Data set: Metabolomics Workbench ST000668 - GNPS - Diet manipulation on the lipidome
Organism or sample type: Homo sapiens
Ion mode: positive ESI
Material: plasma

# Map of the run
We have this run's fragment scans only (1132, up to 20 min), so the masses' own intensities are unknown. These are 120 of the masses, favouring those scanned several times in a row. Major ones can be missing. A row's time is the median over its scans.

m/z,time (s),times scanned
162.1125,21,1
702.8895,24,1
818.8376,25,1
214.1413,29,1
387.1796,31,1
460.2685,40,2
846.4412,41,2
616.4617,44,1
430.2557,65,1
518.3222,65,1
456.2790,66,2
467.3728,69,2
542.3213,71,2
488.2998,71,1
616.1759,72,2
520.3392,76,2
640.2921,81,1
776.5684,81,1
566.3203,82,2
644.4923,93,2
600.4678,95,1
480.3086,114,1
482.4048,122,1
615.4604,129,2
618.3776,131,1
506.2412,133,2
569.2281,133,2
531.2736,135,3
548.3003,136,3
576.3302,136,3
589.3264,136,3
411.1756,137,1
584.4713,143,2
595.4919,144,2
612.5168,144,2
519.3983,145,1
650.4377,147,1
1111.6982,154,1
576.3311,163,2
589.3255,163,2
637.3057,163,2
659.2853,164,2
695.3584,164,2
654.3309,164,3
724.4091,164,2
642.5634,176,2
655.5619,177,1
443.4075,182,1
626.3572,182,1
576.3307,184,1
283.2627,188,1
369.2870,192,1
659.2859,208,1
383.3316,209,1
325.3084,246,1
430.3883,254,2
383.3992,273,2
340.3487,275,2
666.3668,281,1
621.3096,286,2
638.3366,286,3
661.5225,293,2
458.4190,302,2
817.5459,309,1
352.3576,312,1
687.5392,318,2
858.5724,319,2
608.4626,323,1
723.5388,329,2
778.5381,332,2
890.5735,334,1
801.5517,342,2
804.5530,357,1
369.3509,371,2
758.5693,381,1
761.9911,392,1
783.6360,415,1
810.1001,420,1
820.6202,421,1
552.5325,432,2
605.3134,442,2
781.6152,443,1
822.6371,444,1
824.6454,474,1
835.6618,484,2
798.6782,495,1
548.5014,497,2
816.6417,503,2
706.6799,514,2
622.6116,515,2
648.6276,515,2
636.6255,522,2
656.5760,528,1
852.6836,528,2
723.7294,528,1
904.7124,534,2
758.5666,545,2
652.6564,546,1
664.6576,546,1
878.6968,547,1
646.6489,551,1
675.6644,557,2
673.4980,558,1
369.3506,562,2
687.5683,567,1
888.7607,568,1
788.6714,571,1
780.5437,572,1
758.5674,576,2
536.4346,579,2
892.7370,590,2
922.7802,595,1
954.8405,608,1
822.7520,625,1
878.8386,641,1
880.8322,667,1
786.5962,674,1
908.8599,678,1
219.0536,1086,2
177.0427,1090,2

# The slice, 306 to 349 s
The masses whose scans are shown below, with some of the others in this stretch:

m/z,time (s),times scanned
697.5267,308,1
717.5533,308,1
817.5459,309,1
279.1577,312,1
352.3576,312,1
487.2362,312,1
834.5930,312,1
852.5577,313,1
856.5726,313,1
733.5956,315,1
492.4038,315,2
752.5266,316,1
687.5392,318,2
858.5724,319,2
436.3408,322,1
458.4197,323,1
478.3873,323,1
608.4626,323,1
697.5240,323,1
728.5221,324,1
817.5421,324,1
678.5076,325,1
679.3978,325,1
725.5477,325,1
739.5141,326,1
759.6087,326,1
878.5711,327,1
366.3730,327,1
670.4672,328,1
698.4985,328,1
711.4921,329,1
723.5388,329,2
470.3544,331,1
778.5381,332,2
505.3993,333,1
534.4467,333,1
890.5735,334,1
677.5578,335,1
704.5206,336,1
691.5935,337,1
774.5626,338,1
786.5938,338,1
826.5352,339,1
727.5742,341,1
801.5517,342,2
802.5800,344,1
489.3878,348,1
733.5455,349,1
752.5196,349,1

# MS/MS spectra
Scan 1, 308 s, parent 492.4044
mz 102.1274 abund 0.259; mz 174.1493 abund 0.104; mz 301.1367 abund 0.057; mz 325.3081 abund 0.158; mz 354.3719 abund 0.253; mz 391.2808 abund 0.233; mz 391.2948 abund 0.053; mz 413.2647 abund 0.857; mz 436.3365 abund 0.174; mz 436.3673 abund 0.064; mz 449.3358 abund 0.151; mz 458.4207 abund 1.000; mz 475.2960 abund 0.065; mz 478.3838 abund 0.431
Best ion formula, uncertain: C30H54NO4+. This scan alone may not settle the call. Some main peaks are unassigned, so the spectrum may be mixed.

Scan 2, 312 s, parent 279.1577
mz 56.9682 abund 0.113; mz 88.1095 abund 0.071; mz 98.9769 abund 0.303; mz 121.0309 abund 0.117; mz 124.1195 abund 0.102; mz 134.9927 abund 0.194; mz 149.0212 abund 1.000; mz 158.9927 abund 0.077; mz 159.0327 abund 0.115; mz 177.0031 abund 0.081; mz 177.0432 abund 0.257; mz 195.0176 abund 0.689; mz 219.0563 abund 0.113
Composition C16H23O4+; not identified further. Some main peaks are unassigned, so the spectrum may be mixed.

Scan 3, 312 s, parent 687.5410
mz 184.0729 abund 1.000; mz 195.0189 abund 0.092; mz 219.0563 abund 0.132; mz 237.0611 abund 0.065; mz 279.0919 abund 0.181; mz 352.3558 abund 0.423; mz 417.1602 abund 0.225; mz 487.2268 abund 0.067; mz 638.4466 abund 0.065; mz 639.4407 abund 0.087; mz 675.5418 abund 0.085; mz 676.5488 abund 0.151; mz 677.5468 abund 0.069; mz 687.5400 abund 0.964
Fragments are those of a sphingomyelin. Mass fits SM 33:2;O2, C38H75N2O6P, as [M+H]+.
Assigned peaks: 184.0729: C5H15NO4P+ | 352.3558: C23H46NO+ | 687.5400: precursor

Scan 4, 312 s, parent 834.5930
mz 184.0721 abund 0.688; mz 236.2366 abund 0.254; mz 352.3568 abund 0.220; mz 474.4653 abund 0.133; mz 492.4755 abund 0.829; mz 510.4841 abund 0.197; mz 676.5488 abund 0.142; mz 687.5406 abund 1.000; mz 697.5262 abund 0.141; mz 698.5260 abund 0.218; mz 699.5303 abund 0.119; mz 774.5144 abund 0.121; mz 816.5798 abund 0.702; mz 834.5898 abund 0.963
Losses from the precursor: H2O to 816.5798. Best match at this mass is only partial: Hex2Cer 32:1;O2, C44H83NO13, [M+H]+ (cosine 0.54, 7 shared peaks).

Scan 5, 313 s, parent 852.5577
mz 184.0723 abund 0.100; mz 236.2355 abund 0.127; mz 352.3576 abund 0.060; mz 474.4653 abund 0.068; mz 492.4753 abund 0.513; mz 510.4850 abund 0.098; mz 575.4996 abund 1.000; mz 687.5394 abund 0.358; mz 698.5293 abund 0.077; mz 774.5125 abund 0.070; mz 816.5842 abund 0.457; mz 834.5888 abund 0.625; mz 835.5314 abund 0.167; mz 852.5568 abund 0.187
Best ion formula, uncertain: C43H83NO13P+. Confidence 0.87. Class: Glycerophospholipids.
Assigned peaks: 184.0723: C5H15NO4P+ | 236.2355: C16H30N+ | 352.3576: C23H46NO+ | 474.4653: C32H60NO+ | 492.4753: C32H62NO2+ | 510.4850: C32H64NO3+ | 575.4996: C37H67O4+ | 687.5394: C39H75O9+ | 698.5293: C36H77NO9P+ | 774.5125: C37H77NO13P+ loss of C6H6 | 835.5314: C43H80O13P+ loss of NH3 | 852.5568: precursor

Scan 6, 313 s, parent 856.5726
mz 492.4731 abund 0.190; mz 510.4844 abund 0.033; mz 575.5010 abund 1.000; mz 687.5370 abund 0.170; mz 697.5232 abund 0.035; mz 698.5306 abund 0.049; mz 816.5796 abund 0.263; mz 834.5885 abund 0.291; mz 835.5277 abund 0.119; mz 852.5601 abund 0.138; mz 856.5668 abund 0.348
Probably Hex2Cer 32:1;O2, C44H83NO13, as [M+Na]+. Another ion of the same compound would help confirm this. Confidence 0.83.
Assigned peaks: 492.4731: C30H63NNaO2+ | 856.5668: precursor

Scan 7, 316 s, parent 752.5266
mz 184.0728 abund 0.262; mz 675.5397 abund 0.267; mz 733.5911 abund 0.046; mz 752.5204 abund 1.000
Best ion formula, uncertain: C42H75NO8P+.

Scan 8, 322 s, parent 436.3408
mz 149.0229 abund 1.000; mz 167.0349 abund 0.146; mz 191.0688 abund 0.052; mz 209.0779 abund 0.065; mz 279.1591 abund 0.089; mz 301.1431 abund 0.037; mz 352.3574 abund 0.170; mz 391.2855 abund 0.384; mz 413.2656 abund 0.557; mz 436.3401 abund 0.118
C26H46NO4+; most likely C26H42O4 as [M+NH4]+. No structure assigned. Confidence 0.88. Class: Benzene and substituted derivatives. This scan alone may not settle the call.
Assigned peaks: 149.0229: C8H5O3+ | 167.0349: C8H7O4+ | 191.0688: C11H11O3+ | 279.1591: C16H23O4+ | 352.3574: C23H46NO+ loss of C3O3 | 391.2855: C24H39O4+ loss of C2H7N | 436.3401: precursor

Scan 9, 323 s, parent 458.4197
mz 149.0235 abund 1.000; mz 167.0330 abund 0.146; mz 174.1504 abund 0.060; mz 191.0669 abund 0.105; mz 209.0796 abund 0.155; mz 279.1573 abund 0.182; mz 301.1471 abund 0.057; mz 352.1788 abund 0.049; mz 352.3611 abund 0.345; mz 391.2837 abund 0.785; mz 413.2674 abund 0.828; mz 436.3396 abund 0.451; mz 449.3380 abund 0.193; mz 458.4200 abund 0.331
Best ion formula, uncertain: C27H56NO4+. This scan alone may not settle the call. Some main peaks are unassigned, so the spectrum may be mixed.

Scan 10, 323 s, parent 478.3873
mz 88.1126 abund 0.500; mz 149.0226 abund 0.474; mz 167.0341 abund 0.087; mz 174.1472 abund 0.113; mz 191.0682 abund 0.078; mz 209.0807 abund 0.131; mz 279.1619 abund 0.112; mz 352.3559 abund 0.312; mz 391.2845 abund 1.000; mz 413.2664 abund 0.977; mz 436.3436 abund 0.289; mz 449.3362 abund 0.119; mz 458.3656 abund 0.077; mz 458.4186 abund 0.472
Best ion formula, uncertain: C29H52NO4+. This scan alone may not settle the call. Confidence 0.80.
Assigned peaks: 88.1126: C5H14N+ | 149.0226: C8H5O3+ | 167.0341: C8H7O4+ | 209.0807: C11H13O4+ | 352.3559: C23H46NO+ | 391.2845: C24H39O4+ loss of C5H13N | 436.3436: C26H46NO4+ loss of C3H6

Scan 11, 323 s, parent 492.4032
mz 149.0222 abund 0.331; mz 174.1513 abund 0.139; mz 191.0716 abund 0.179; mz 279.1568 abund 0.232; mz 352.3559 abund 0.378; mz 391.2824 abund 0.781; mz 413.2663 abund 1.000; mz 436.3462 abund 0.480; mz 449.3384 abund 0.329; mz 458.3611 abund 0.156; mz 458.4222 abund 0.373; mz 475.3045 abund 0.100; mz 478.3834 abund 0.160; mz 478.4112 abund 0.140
Best ion formula, uncertain: C30H54NO4+. The call may need more than this one scan.

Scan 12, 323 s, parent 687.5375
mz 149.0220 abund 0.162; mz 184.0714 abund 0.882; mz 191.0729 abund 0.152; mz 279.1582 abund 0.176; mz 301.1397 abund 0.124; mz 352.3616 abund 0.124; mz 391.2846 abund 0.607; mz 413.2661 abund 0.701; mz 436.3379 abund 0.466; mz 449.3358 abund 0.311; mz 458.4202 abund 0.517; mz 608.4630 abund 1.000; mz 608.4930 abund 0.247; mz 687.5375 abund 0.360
Level 3: SM 33:2;O2 | C38H75N2O6P | [M+H]+. Only the total of carbons and double bonds is known.
Assigned peaks: 149.0220: C8H5O3+ | 449.3358: C24H50O5P+ | 608.4630: C35H65N2O4P+• | 608.4930: C37H69O4P+• | 687.5375: precursor

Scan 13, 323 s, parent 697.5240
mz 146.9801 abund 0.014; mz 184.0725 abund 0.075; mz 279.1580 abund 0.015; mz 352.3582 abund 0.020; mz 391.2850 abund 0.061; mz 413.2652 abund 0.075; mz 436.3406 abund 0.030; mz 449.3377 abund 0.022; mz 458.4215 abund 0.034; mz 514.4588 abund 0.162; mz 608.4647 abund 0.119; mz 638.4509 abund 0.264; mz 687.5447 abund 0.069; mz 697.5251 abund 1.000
Probably SM 32:1;O2, C37H75N2O6P, as [M+Na]+. Confidence 0.74.
Assigned peaks: 352.3582: C23H46NO+ | 638.4509: C34H66NNaO6P+ loss of C3H9N | 697.5251: precursor

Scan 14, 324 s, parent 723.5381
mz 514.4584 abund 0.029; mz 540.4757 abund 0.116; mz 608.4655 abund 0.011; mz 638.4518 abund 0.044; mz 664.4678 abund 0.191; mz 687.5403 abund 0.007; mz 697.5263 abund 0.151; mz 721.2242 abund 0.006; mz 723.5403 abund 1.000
[M+Na]+ of SM 34:2;O2, C39H77N2O6P. Confidence 0.92.
Assigned peaks: 638.4518: C34H66NNaO6P+ loss of C5H11N | 664.4678: C36H68NNaO6P+ loss of C3H9N | 723.5403: precursor

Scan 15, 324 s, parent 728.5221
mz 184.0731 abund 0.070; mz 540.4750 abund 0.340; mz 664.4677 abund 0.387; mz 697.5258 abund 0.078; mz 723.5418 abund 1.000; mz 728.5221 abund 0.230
Best ion formula, uncertain: C40H75NO8P+. This scan alone may not settle the call. Some main peaks are unassigned, so the spectrum may be mixed.

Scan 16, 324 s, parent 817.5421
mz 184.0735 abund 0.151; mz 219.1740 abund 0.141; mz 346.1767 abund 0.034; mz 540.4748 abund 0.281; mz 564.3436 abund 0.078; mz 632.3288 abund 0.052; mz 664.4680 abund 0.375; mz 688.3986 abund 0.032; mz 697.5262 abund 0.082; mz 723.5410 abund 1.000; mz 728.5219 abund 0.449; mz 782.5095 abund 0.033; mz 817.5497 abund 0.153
Best ion formula, uncertain: C48H73N4O7+. This scan alone may not settle the call. Confidence 0.60.
Assigned peaks: 219.1740: C15H23O+ | 564.3436: C33H46N3O5+ | 632.3288: C36H46N3O7+ | 817.5497: precursor

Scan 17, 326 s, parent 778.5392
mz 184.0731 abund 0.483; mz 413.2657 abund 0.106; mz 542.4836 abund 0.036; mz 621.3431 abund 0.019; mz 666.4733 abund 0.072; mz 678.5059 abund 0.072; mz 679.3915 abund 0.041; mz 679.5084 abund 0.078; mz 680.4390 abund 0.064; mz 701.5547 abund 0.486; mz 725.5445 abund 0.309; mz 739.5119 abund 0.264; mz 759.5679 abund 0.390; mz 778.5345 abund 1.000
Level 3: PC 36:6 | C44H76NO8P | [M+H]+.
Assigned peaks: 184.0731: C5H15NO4P+ | 739.5119: C41H74NO8P+• | 778.5345: precursor

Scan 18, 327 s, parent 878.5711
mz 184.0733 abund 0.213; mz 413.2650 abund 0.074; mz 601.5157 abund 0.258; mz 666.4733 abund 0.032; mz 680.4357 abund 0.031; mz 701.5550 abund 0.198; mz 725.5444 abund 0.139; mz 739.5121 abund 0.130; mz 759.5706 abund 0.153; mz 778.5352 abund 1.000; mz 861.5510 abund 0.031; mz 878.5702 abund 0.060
Best ion formula, uncertain: C45H85NO13P+. The call may need more than this one scan. Confidence 0.64.
Assigned peaks: 184.0733: C5H15NO4P+ | 413.2650: C19H42O7P+ | 601.5157: C39H69O4+ | 701.5550: C40H77O9+ | 739.5121: C38H76O11P+ | 878.5702: precursor

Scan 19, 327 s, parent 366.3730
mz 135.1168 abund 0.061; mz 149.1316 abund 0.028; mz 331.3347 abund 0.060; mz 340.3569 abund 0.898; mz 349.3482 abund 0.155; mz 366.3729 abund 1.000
Composition C24H48NO+; not identified further. Confidence 0.95.
Assigned peaks: 135.1168: C10H15+ | 331.3347: C24H43+ loss of H2O + NH3 | 340.3569: C22H46NO+ loss of C2H2 | 349.3482: C24H45O+ loss of NH3 | 366.3729: precursor

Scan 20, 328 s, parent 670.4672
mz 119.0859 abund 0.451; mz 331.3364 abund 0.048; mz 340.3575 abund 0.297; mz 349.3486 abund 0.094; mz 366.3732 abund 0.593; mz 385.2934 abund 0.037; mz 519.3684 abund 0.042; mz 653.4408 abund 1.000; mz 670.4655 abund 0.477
Best ion formula, uncertain: C40H64NO7+. This scan alone may not settle the call. Confidence 0.84.
Assigned peaks: 119.0859: C9H11+ | 331.3364: C24H43+ | 340.3575: C22H46NO+ | 349.3486: C24H45O+ | 366.3732: C24H48NO+ | 519.3684: C31H51O6+ | 653.4408: C40H61O7+ loss of NH3 | 670.4655: precursor

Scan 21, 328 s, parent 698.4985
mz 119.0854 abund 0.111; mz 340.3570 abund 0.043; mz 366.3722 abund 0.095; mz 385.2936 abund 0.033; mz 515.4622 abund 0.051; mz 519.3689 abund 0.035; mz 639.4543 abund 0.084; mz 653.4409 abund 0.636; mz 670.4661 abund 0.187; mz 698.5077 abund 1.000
Losses from the precursor: C2H4 to 670.4661, C2H7N to 653.4409. Small ions: 119.0854 C9H11+.

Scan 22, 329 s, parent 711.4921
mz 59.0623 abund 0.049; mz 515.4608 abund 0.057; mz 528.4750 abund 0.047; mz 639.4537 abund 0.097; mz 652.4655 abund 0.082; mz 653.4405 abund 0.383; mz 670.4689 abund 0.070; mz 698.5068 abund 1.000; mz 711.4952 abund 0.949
Best ion formula, uncertain: C42H67N2O7+. Another ion of the same compound would help confirm this.

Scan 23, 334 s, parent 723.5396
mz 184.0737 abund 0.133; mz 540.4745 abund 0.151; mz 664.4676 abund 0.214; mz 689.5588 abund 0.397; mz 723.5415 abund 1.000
Composition C39H77N2NaO6P+; not identified further. Confidence 0.97. Class: Sphingolipids.
Assigned peaks: 664.4676: C36H68NNaO6P+ loss of C3H9N | 723.5415: precursor

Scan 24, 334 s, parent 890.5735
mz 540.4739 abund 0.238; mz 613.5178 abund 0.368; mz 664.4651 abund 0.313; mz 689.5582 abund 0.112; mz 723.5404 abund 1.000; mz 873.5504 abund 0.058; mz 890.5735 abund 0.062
Best ion formula, uncertain: C46H85NO13P+. Confidence 0.72.
Assigned peaks: 613.5178: C40H69O4+ | 723.5404: C42H75O9+ | 873.5504: C46H82O13P+ loss of NH3 | 890.5735: precursor

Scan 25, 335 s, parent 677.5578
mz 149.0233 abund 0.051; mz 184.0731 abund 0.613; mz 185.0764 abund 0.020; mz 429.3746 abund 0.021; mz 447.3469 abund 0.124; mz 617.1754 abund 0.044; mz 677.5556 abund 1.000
Lipid: SM 32:0;O2 (C37H77N2O6P, [M+H]+).
Assigned peaks: 149.0233: C8H5O3+ | 184.0731: C5H15NO4P+ | 677.5556: precursor

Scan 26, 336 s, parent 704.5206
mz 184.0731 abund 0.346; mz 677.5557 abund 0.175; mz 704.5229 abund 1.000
Fragments are those of a phosphatidylcholine. Mass fits PC 30:1, C38H74NO8P, as [M+H]+. Sum composition; the individual chains are not resolved.
Assigned peaks: 184.0731: C5H15NO4P+ | 704.5229: precursor

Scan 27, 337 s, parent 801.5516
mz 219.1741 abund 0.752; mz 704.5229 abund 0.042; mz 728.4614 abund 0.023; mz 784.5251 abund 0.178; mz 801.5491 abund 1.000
[M+NH4]+ of C48H69N3O6; best candidate, uncertain: Irganox 3114, CC(C)(C)c1cc(Cn2c(=O)n(Cc3cc(C(C)(C)C)c(O)c(C(C)(C)C)c3)c(=O)n(Cc3cc(C(C)(C)C)c(O)c(C(C)(C)C)c3)c2=O)cc(C(C)(C)C)c1O. Confidence 0.65. Class: Benzene and substituted derivatives.
Assigned peaks: 219.1741: C15H23O+ | 704.5229: C45H70NO5+ loss of C3H3N3O | 784.5251: C48H70N3O6+ loss of NH3 | 801.5491: precursor
Structure candidates for C48H69N3O6 [M+NH4]+, most likely first: Irganox 3114, CC(C)(C)c1cc(Cn2c(=O)n(Cc3cc(C(C)(C)C)c(O)c(C(C)(C)C)c3)c(=O)n(Cc3cc(C(C)(C)C)c(O)c(C(C)(C)C)c3)c2=O)cc(C(C)(C)C)c1O: 0.65 | something else: 0.35

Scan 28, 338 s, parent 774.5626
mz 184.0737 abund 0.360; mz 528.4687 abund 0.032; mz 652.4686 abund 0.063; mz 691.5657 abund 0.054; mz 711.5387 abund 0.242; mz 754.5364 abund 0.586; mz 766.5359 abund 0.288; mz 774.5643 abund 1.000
Best ion formula, uncertain: C42H81NO9P+.

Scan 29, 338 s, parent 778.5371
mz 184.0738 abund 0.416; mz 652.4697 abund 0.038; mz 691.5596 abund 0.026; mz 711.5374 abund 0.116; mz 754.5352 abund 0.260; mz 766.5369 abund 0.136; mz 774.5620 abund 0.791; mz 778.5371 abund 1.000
Lipid: PC 36:6 (C44H76NO8P, [M+H]+).
Assigned peaks: 184.0738: C5H15NO4P+ | 652.4697: C37H67NO6P+ | 778.5371: precursor

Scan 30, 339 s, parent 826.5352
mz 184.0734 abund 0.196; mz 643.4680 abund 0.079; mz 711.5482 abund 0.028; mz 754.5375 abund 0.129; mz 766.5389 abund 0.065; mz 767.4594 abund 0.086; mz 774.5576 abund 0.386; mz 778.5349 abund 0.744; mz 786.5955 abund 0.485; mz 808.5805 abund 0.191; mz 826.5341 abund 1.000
Best ion formula, uncertain: C48H77NO8P+.

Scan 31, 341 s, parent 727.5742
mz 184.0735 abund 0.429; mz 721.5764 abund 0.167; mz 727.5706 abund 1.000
Lipid: SM 36:3;O2 (C41H79N2O6P, [M+H]+). Only the total of carbons and double bonds is known.
Assigned peaks: 184.0735: C5H15NO4P+ | 727.5706: precursor

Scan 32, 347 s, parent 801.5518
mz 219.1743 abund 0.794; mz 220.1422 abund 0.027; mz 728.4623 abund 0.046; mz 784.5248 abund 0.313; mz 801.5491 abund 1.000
[M+NH4]+ of C48H69N3O6; best candidate, uncertain: Irganox 3114, CC(C)(C)c1cc(Cn2c(=O)n(Cc3cc(C(C)(C)C)c(O)c(C(C)(C)C)c3)c(=O)n(Cc3cc(C(C)(C)C)c(O)c(C(C)(C)C)c3)c2=O)cc(C(C)(C)C)c1O. Confidence 0.66. Class: Benzene and substituted derivatives.
Assigned peaks: 219.1743: C15H23O+ | 728.4623: C44H62N3O6+ loss of C4H11N | 784.5248: C48H70N3O6+ loss of NH3 | 801.5491: precursor
Structure candidates for C48H69N3O6 [M+NH4]+, most likely first: Irganox 3114, CC(C)(C)c1cc(Cn2c(=O)n(Cc3cc(C(C)(C)C)c(O)c(C(C)(C)C)c3)c(=O)n(Cc3cc(C(C)(C)C)c(O)c(C(C)(C)C)c3)c2=O)cc(C(C)(C)C)c1O: 0.66 | something else: 0.34

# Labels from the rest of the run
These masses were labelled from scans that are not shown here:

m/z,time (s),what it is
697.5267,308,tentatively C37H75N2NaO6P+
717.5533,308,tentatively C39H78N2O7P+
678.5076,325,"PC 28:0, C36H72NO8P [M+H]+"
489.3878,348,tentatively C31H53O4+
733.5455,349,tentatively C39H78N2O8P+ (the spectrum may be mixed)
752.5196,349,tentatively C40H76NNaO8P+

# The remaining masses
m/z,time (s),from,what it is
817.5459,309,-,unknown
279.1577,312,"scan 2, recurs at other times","probably C16H23O4+ (the spectrum may be mixed) (perhaps background, or a peak's tail)"
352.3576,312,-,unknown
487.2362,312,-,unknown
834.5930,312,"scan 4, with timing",probably [M+H]+ of the molecule that gives 856.5726 (likely Hex2Cer 32:1;O2)
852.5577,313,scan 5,tentatively C43H83NO13P+
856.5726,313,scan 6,"likely Hex2Cer 32:1;O2, C44H83NO13 [M+Na]+"
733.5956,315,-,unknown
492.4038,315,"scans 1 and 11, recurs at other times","tentatively C30H54NO4+ (the spectrum may be mixed) (perhaps background, or a peak's tail)"
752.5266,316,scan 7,tentatively C42H75NO8P+
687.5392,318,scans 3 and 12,"SM 33:2;O2, C38H75N2O6P [M+H]+"
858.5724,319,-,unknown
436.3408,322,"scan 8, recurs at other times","probably C26H42O4 [M+NH4]+ (perhaps background, or a peak's tail)"
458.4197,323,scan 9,tentatively C27H56NO4+ (the spectrum may be mixed)
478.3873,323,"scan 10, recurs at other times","tentatively C29H52NO4+ (perhaps background, or a peak's tail)"
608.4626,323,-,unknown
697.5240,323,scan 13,"likely SM 32:1;O2, C37H75N2O6P [M+Na]+"
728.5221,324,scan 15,tentatively C40H75NO8P+ (the spectrum may be mixed)
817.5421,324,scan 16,tentatively C48H73N4O7+
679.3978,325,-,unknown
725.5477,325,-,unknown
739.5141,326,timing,probably [M+K]+ of the molecule that gives 723.5388 (SM 34:2;O2)
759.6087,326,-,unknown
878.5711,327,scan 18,tentatively C45H85NO13P+
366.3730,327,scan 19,C24H48NO+
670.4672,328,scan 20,tentatively C40H64NO7+
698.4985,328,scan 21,unknown
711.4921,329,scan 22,tentatively C42H67N2O7+
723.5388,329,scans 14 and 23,"SM 34:2;O2, C39H77N2O6P [M+Na]+"
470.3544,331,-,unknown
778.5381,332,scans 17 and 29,"PC 36:6, C44H76NO8P [M+H]+"
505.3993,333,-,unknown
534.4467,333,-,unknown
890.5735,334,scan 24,tentatively C46H85NO13P+
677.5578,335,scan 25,"SM 32:0;O2, C37H77N2O6P [M+H]+"
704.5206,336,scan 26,"PC 30:1, C38H74NO8P [M+H]+"
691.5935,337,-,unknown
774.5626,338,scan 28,tentatively C42H81NO9P+
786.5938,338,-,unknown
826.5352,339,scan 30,tentatively C48H77NO8P+
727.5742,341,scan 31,"SM 36:3;O2, C41H79N2O6P [M+H]+"
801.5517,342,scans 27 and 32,"tentatively Irganox 3114, C48H69N3O6 [M+NH4]+, usually a lab contaminant"
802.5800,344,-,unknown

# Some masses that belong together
- At 313 s, 2 masses probably come from one molecule, likely Hex2Cer 32:1;O2 (C44H83NO13): 856.5726 [M+Na]+ and 834.5930 [M+H]+.
- At 329 s, 2 masses probably come from one molecule, SM 34:2;O2 (C39H77N2O6P): 723.5388 [M+Na]+ and 739.5141 [M+K]+.